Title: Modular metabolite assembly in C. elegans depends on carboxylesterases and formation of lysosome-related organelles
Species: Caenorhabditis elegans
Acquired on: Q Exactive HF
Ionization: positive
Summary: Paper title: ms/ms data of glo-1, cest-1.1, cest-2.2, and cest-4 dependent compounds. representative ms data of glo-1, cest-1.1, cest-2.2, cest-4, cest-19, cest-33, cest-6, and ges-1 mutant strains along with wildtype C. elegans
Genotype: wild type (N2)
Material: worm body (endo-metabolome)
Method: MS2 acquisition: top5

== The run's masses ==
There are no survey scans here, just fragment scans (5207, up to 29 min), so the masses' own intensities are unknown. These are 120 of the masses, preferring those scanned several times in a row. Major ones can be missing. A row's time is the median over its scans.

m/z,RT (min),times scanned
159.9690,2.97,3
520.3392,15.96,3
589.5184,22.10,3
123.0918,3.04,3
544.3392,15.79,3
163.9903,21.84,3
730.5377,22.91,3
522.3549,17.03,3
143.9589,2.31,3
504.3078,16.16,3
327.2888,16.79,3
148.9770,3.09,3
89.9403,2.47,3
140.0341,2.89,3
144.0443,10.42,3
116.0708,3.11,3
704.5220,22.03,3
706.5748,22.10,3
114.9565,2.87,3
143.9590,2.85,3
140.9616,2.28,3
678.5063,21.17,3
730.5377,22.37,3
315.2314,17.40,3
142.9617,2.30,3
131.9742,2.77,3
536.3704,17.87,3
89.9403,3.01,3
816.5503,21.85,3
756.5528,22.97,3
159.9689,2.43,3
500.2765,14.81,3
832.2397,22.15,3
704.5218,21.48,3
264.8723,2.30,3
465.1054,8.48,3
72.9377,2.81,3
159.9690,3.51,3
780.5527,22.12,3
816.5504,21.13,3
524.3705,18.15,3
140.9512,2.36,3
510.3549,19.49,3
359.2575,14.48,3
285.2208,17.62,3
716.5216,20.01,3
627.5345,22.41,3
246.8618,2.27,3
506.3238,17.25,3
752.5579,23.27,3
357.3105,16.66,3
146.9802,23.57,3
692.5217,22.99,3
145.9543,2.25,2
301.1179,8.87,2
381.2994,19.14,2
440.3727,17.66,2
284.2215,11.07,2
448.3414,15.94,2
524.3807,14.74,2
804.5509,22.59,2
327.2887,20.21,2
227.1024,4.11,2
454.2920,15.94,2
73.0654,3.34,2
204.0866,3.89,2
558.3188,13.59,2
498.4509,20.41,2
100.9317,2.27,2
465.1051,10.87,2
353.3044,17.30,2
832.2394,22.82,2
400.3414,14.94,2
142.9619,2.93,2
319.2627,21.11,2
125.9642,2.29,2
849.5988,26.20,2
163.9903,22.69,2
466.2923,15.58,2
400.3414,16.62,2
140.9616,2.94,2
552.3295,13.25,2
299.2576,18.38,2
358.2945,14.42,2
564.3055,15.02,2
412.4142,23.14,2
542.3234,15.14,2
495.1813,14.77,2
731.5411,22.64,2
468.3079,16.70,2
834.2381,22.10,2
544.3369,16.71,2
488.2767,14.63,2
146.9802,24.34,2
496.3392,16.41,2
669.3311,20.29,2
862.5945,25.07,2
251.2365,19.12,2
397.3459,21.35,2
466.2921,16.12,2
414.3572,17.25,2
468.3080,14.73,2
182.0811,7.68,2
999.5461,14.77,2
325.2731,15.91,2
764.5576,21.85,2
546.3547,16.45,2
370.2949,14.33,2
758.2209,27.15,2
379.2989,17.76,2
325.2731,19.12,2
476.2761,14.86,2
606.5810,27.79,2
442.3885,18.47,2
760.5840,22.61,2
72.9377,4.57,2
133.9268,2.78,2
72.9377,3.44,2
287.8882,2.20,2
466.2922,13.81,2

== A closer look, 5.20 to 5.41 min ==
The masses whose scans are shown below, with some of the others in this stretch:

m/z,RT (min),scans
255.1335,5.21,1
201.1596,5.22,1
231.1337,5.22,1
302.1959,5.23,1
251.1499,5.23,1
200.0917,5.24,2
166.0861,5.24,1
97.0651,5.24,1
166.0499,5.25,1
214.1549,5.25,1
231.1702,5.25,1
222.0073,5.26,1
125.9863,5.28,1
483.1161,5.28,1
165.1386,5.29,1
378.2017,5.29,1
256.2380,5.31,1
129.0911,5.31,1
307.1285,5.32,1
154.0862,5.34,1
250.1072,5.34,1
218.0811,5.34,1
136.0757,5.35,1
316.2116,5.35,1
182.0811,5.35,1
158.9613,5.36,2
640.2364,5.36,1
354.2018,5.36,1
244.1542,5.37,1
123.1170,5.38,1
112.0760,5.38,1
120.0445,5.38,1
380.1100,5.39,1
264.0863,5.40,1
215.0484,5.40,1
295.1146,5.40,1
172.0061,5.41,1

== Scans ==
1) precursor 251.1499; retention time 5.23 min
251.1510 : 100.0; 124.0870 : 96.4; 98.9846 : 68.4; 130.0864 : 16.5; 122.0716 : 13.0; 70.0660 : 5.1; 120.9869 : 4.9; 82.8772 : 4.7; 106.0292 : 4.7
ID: Small ions: 130.0864 C6H12NO2+, 124.0870 C6H10N3+, 122.0716 C6H8N3+. No formula scored well. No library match.

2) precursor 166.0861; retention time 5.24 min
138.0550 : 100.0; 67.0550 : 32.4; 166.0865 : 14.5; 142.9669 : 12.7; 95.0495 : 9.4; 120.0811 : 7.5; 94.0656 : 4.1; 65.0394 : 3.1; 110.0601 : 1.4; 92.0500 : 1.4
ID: C9H12NO2+; most likely C9H11NO2 as [M+H]+. No structure assigned. Estimated probability 0.71.
Peaks:
- 166.0865 C9H12NO2+ precursor
- 138.0550 C7H8NO2+ (C2H4 lost)
- 120.0811 C8H10N+ (CH2O2 lost)
- 95.0495 C6H7O+ (C3H5NO lost)
- 94.0656 C6H8N+ (C3H4O2 lost)
- 67.0550 C5H7+ (C4H5NO2 lost)
Possible structures for C9H11NO2 [M+H]+ (probability):
- Phenylalanine, NC(Cc1ccccc1)C(=O)O, p=0.16
- something else, p=0.84

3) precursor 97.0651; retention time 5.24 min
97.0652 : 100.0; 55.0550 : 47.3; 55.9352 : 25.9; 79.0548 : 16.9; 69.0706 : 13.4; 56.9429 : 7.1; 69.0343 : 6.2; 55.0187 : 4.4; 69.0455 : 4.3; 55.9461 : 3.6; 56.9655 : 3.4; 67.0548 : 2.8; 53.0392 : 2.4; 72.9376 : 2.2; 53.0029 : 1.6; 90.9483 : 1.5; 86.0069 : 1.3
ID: Ion formula probably C6H9O+. Possibly formed in the source. Estimated probability 0.81.
Peaks:
- 97.0652 C6H9O+ precursor
- 79.0548 C6H7+ (H2O lost)
- 69.0706 C5H9+ (CO lost)
- 69.0343 C4H5O+ (C2H4 lost)
- 67.0548 C5H7+ (CH2O lost)
- 55.0550 C4H7+ (C2H2O lost)
- 55.0187 C3H3O+ (C3H6 lost)
- 53.0392 C4H5+ (C2H4O lost)

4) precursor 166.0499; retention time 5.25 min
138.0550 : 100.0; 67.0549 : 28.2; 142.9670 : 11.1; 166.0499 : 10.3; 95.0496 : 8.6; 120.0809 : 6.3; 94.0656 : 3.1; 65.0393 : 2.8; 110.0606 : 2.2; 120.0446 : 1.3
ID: Composition C8H8NO3+; not identified further. Estimated probability 0.99.
Peaks:
- 166.0499 C8H8NO3+ precursor
- 138.0550 C7H8NO2+ (CO lost)
- 95.0496 C6H7O+ (C2HNO2 lost)
- 67.0549 C5H7+ (C3HNO3 lost)

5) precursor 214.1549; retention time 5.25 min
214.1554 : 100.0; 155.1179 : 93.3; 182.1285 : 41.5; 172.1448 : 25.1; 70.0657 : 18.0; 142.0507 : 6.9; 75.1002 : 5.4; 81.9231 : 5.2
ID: C10H20N3O2+; most likely C10H19N3O2 as [M+H]+. No structure assigned. Estimated probability 0.71.
Peaks:
- 214.1554 C10H20N3O2+ precursor
- 182.1285 C9H16N3O+ (CH4O lost)
- 172.1448 C8H18N3O+ (C2H2O lost)
- 155.1179 C8H15N2O+ (C2H5NO lost)
- 70.0657 C4H8N+
Possible structures for C10H19N3O2 [M+H]+ (probability):
- N-(4-acetamido-1-methylpiperidin-4-yl)acetamide, CC(=O)NC1(NC(C)=O)CCN(C)CC1, p=0.17
- something else, p=0.83

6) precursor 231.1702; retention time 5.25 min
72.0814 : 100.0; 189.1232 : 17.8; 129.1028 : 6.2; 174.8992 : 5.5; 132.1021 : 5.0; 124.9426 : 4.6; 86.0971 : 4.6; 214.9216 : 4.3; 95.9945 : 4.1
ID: C11H23N2O3+; most likely C11H22N2O3 as [M+H]+. No structure assigned. Estimated probability 0.96. Likely class: Carboxylic acids and derivatives.
Peaks:
- 189.1232 C8H17N2O3+ (C3H6 lost)
- 132.1021 C6H14NO2+ (C5H9NO lost)
- 129.1028 C6H13N2O+
- 86.0971 C5H12N+
- 72.0814 C4H10N+
Possible structures for C11H22N2O3 [M+H]+ (probability):
- Valylleucine, CC(C)CC(NC(=O)C(N)C(C)C)C(=O)O, p=0.08
- ValylIsoleucine, CCC(C)C(NC(=O)C(N)C(C)C)C(=O)O, p=0.05
- something else, p=0.87

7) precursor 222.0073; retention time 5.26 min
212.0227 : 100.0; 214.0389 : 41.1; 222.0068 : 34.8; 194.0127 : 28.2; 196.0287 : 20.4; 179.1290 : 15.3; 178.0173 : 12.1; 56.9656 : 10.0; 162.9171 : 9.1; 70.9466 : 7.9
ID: Reads as calcium adduct ion (CaC8H8NO4+). Estimated probability 0.82.

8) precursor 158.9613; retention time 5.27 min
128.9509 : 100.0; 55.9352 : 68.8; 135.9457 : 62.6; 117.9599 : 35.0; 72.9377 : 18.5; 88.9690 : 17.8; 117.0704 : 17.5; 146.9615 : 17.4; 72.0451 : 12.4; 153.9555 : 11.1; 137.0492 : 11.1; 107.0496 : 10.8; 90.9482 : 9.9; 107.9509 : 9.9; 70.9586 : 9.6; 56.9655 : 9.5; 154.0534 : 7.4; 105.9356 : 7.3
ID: Likely salt cluster ion. Estimated probability 0.80.

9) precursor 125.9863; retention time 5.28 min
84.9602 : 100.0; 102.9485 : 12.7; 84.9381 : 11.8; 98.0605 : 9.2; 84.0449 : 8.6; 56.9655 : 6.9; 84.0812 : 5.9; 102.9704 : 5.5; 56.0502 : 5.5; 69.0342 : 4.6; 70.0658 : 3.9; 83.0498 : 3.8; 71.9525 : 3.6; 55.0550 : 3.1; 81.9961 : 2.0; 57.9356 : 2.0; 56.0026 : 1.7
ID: No formula scored well. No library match.

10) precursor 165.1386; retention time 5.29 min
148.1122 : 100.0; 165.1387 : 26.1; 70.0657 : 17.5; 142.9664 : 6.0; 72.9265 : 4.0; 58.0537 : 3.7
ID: C10H17N2+; most likely C10H16N2 as [M+H]+. No structure assigned. Estimated probability 0.93.
Peaks:
- 165.1387 C10H17N2+ precursor
- 148.1122 C10H14N+ (NH3 lost)
- 70.0657 C4H8N+ (C6H9N lost)
Possible structures for C10H16N2 [M+H]+ (probability):
- 1-N'-phenylbutane-1,1-diamine, CCCC(N)Nc1ccccc1, p=0.07
- 1-N,1-N-bis(ethenyl)cyclohexene-1,4-diamine, C=CN(C=C)C1=CCC(N)CC1, p=0.04
- 4-(3-aminobutan-2-yl)aniline, CC(N)C(C)c1ccc(N)cc1, p=0.04
- something else, p=0.85

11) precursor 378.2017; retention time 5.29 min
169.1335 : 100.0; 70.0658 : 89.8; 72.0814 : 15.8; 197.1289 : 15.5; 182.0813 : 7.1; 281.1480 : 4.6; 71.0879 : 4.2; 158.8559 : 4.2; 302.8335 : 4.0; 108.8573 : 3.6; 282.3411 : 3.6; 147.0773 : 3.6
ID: Tentatively Pro-Val-Tyr, CC(C)C(NC(=O)C1CCCN1)C(=O)NC(Cc1ccc(O)cc1)C(=O)O or a related isomer (C19H27N3O5, [M+H]+). Estimated probability 0.66.
Peaks:
- 197.1289 C10H17N2O2+
- 182.0813 C9H12NO3+
- 169.1335 C9H17N2O+
- 72.0814 C4H10N+
- 70.0658 C4H8N+

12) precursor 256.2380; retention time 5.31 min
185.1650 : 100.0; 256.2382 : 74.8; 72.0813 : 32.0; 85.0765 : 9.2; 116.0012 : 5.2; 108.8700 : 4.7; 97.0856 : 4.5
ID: Ranked ion formulas (unconfirmed): C14H30N3O+ 0.74. If right, neutral C14H29N3O, [M+H]+. If C14H30N3O+: fragment formulas: 185.1650 C10H21N2O+, 85.0765 C4H9N2+, 72.0813 C4H10N+. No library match.

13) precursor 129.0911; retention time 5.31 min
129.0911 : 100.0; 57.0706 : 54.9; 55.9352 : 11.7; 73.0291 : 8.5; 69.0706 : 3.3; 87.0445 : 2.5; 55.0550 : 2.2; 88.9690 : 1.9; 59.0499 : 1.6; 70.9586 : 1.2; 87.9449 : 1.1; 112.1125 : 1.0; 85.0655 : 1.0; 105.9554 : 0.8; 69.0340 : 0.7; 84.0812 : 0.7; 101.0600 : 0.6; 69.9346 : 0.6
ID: Composition C7H13O2+; not identified further. Estimated probability 0.99.
Peaks:
- 129.0911 C7H13O2+ precursor
- 87.0445 C4H7O2+ (C3H6 lost)
- 73.0291 C3H5O2+ (C4H8 lost)
- 69.0706 C5H9+ (C2H4O2 lost)
- 57.0706 C4H9+ (C3H4O2 lost)
- 55.0550 C4H7+ (C3H6O2 lost)
Possible structures for C7H14O3 [M+H-H2O]+ (probability):
- 2-hydroxyethyl 3-methylbutanoate, CC(C)CC(=O)OCCO, p=0.18
- something else, p=0.82

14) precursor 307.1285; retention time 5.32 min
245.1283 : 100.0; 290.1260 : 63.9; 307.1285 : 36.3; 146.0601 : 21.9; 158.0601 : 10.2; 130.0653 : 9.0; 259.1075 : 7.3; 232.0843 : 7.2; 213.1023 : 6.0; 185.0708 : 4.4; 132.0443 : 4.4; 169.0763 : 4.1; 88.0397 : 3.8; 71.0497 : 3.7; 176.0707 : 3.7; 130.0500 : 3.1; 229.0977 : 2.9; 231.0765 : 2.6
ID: Small ions: 158.0601 C10H8NO+, 146.0601 C9H8NO+, 130.0653 C9H8N+. No formula scored well. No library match.

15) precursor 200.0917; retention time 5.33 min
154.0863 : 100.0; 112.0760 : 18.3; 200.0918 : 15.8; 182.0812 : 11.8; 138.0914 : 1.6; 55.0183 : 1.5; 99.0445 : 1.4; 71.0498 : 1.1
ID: C9H14NO4+; most likely C9H13NO4 as [M+H]+. No structure assigned. Estimated probability 0.97.
Peaks:
- 200.0918 C9H14NO4+ precursor
- 182.0812 C9H12NO3+ (H2O lost)
- 154.0863 C8H12NO2+ (CH2O2 lost)
- 112.0760 C6H10NO+ (C3H4O3 lost)

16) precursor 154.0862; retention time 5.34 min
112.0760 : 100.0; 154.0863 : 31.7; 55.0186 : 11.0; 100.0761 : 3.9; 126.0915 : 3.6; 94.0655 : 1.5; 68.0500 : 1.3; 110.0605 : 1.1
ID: Composition C8H12NO2+; not identified further. Estimated probability 1.00.
Peaks:
- 154.0863 C8H12NO2+ precursor
- 112.0760 C6H10NO+ (C2H2O lost)
- 55.0186 C3H3O+ (C5H9NO lost)

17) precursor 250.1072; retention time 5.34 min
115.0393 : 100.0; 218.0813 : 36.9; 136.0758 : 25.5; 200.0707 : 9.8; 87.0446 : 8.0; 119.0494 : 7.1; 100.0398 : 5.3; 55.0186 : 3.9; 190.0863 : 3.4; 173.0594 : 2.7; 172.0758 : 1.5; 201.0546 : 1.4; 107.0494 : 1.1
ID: Composition C13H16NO4+; not identified further. Estimated probability 1.00.
Peaks:
- 218.0813 C12H12NO3+ (CH4O lost)
- 200.0707 C12H10NO2+
- 136.0758 C8H10NO+
- 119.0494 C8H7O+
- 115.0393 C5H7O3+
- 100.0398 C4H6NO2+
- 87.0446 C4H7O2+
Possible structures for C13H15NO4 [M+H]+ (probability):
- COC(=O)CCC(=O)NC=Cc1ccc(O)cc1 (in silico), p=0.11
- something else, p=0.89

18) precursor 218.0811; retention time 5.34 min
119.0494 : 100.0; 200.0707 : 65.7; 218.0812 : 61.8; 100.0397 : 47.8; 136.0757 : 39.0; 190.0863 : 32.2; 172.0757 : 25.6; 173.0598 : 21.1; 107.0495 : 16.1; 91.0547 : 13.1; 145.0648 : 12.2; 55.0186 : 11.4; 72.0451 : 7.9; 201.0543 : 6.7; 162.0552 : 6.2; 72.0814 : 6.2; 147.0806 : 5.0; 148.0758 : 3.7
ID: Composition C12H12NO3+; not identified further. Estimated probability 1.00.
Peaks:
- 218.0812 C12H12NO3+ precursor
- 200.0707 C12H10NO2+ (H2O lost)
- 190.0863 C11H12NO2+ (CO lost)
- 173.0598 C11H9O2+ (CH3NO lost)
- 172.0757 C11H10NO+ (CH2O2 lost)
- 162.0552 C9H8NO2+ (C3H4O lost)
- 147.0806 C10H11O+ (C2HNO2 lost)
- 145.0648 C10H9O+ (C2H3NO2 lost)
- 136.0757 C8H10NO+ (C4H2O2 lost)
- 119.0494 C8H7O+ (C4H5NO2 lost)
- 107.0495 C7H7O+
- 100.0397 C4H6NO2+
- 91.0547 C7H7+
- 72.0451 C3H6NO+
- 55.0186 C3H3O+

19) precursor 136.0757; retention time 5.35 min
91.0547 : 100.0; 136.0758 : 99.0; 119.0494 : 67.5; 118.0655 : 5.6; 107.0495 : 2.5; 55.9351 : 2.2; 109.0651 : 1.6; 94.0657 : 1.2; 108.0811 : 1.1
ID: Composition C8H10NO+; not identified further. Possibly formed in the source. Estimated probability 1.00.
Peaks:
- 136.0758 C8H10NO+ precursor
- 119.0494 C8H7O+ (NH3 lost)
- 118.0655 C8H8N+ (H2O lost)
- 91.0547 C7H7+ (CH3NO lost)

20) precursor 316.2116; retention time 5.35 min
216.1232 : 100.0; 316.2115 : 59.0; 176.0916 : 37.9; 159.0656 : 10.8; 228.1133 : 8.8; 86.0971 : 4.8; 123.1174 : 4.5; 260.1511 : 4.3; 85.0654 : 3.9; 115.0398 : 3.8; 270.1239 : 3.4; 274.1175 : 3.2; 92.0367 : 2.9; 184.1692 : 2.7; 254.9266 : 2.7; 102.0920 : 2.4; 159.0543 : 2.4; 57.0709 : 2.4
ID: Tentatively COC(=O)CCC(=O)OCCN1C(C)(C)CC(O)CC1(C)C or a related isomer (C16H29NO5, [M+H]+). Estimated probability 0.52.
Peaks:
- 316.2115 C16H30NO5+ precursor
- 260.1511 C12H22NO5+ (C4H8 lost)
- 216.1232 C10H18NO4+
- 176.0916 C7H14NO4+
- 159.0656 C7H11O4+
- 123.1174 C9H15+
- 86.0971 C5H12N+
Possible structures for C16H29NO5 [M+H]+ (probability):
- COC(=O)CCC(=O)OCCN1C(C)(C)CC(O)CC1(C)C, p=0.45
- C=C(CC(=O)OC)OOCCN1C(C)(C)CC(O)CC1(C)C, p=0.06
- COC(=O)CCC(=O)OCCN1C(C)(C)CCC(O)C1(C)C, p=0.03
- something else, p=0.46

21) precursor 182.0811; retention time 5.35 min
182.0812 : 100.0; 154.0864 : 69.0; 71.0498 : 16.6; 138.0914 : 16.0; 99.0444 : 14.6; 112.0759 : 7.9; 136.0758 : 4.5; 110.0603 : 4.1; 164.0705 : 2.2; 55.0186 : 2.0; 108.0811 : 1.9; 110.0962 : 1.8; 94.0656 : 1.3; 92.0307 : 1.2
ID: Composition C9H12NO3+; not identified further. Estimated probability 0.99.
Peaks:
- 182.0812 C9H12NO3+ precursor
- 154.0864 C8H12NO2+ (CO lost)
- 138.0914 C8H12NO+ (CO2 lost)
- 136.0758 C8H10NO+ (CH2O2 lost)
- 112.0759 C6H10NO+ (C3H2O2 lost)
- 110.0603 C6H8NO+ (C3H4O2 lost)
- 99.0444 C5H7O2+ (C4H5NO lost)
- 71.0498 C4H7O+
Possible structures (probability):
- 4-oxo-N-(2-oxooxolan-3-yl)pentanamide, CC(=O)CCC(=O)NC1CCOC1=O as [M+H-H2O]+, p=0.18
- C=C1COC(=O)C2CCCN2C1=O as [M+H]+, p=0.06
- 3-hydroxy-2-(pent-4-ynoylamino)butanoic acid, C#CCCC(=O)NC(C(=O)O)C(C)O as [M+H-H2O]+, p=0.04
- something else, p=0.72

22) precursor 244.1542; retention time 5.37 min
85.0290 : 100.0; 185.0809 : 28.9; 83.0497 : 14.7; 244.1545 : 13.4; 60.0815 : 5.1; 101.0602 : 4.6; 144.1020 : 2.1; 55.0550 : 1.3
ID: Lipid CAR 5:1 (C12H22NO4, [M]+), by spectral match. Belongs to acylcarnitine.
Peaks:
- 244.1545 C12H22NO4+ precursor
- 185.0809 C9H13O4+ (C3H9N lost)
- 144.1020 C7H14NO2+
- 101.0602 C5H9O2+
- 85.0290 C4H5O2+
- 83.0497 C5H7O+
- 60.0815 C3H10N+

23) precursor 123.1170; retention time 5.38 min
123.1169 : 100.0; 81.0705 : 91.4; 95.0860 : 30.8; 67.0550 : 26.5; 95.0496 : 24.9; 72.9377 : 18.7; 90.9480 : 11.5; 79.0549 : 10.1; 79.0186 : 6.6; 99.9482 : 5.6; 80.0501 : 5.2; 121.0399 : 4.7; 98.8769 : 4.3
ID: Composition C9H15+; not identified further. Estimated probability 1.00.
Peaks:
- 123.1169 C9H15+ precursor
- 95.0860 C7H11+ (C2H4 lost)
- 81.0705 C6H9+ (C3H6 lost)
- 79.0549 C6H7+ (C3H8 lost)
- 67.0550 C5H7+ (C4H8 lost)

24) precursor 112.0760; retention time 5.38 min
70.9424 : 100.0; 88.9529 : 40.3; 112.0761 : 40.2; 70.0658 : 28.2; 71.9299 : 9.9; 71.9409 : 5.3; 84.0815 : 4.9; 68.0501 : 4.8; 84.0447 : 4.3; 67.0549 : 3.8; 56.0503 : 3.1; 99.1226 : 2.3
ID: Composition C6H10NO+; not identified further. Some main peaks are unassigned, so the spectrum may be mixed.

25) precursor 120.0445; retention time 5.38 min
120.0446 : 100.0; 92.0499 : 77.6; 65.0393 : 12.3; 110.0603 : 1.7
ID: [M+H-H2O]+ of C7H7NO2; probably 2-Aminobenzoic acid, Nc1ccccc1C(=O)O or a near isomer. Estimated probability 0.74.
Peaks:
- 120.0446 C7H6NO+ precursor
- 92.0499 C6H6N+ (CO lost)
- 65.0393 C5H5+ (C2HNO lost)
Possible structures for C7H7NO2 [M+H-H2O]+ (probability):
- 2-Aminobenzoic acid, Nc1ccccc1C(=O)O, p=0.47
- something else, p=0.53

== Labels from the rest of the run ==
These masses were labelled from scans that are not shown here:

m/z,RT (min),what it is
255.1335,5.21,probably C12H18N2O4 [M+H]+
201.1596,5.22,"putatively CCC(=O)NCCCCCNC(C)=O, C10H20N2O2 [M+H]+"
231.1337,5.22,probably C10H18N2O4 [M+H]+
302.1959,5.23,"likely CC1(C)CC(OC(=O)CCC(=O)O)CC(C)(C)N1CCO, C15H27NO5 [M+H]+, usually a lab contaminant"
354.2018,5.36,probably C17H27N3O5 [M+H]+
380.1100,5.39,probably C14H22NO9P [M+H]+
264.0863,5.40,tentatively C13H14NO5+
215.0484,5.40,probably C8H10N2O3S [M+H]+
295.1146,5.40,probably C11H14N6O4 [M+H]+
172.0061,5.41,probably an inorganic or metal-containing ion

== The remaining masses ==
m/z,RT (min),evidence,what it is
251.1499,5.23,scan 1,unassigned
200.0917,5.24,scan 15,probably C9H13NO4 [M+H]+
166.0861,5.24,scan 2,probably C9H11NO2 [M+H]+
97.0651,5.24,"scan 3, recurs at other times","tentatively C6H9O+ (perhaps background, or a peak's tail)"
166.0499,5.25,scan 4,C8H8NO3+
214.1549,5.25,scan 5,probably C10H19N3O2 [M+H]+
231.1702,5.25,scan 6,probably C11H22N2O3 [M+H]+
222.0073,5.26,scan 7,probably a calcium adduct ion
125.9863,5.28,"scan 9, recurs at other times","unassigned (perhaps background, or a peak's tail)"
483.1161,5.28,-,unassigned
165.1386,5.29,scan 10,probably C10H16N2 [M+H]+
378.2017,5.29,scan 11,"tentatively Pro-Val-Tyr or an isomer, C19H27N3O5 [M+H]+"
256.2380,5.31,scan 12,unassigned
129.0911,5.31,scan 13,C7H13O2+
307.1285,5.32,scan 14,unassigned
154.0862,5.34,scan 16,C8H12NO2+
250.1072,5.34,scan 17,C13H16NO4+
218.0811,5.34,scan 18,C12H12NO3+
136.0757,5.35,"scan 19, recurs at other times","C8H10NO+ (perhaps background, or a peak's tail)"
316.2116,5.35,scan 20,"tentatively COC(=O)CCC(=O)OCCN1C(C)(C)CC(O)CC1(C)C or an isomer, C16H29NO5 [M+H]+, usually a lab contaminant"
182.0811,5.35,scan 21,C9H12NO3+
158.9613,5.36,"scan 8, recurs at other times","probably a salt cluster ion (perhaps background, or a peak's tail)"
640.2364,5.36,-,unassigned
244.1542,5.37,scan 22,"putatively CAR 5:1, C12H22NO4 [M]+"
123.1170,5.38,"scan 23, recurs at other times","C9H15+ (perhaps background, or a peak's tail)"
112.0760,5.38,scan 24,probably C6H10NO+ (the spectrum may be mixed)
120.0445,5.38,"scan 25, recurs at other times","likely 2-Aminobenzoic acid or an isomer, C7H7NO2 [M+H-H2O]+ (perhaps background, or a peak's tail)"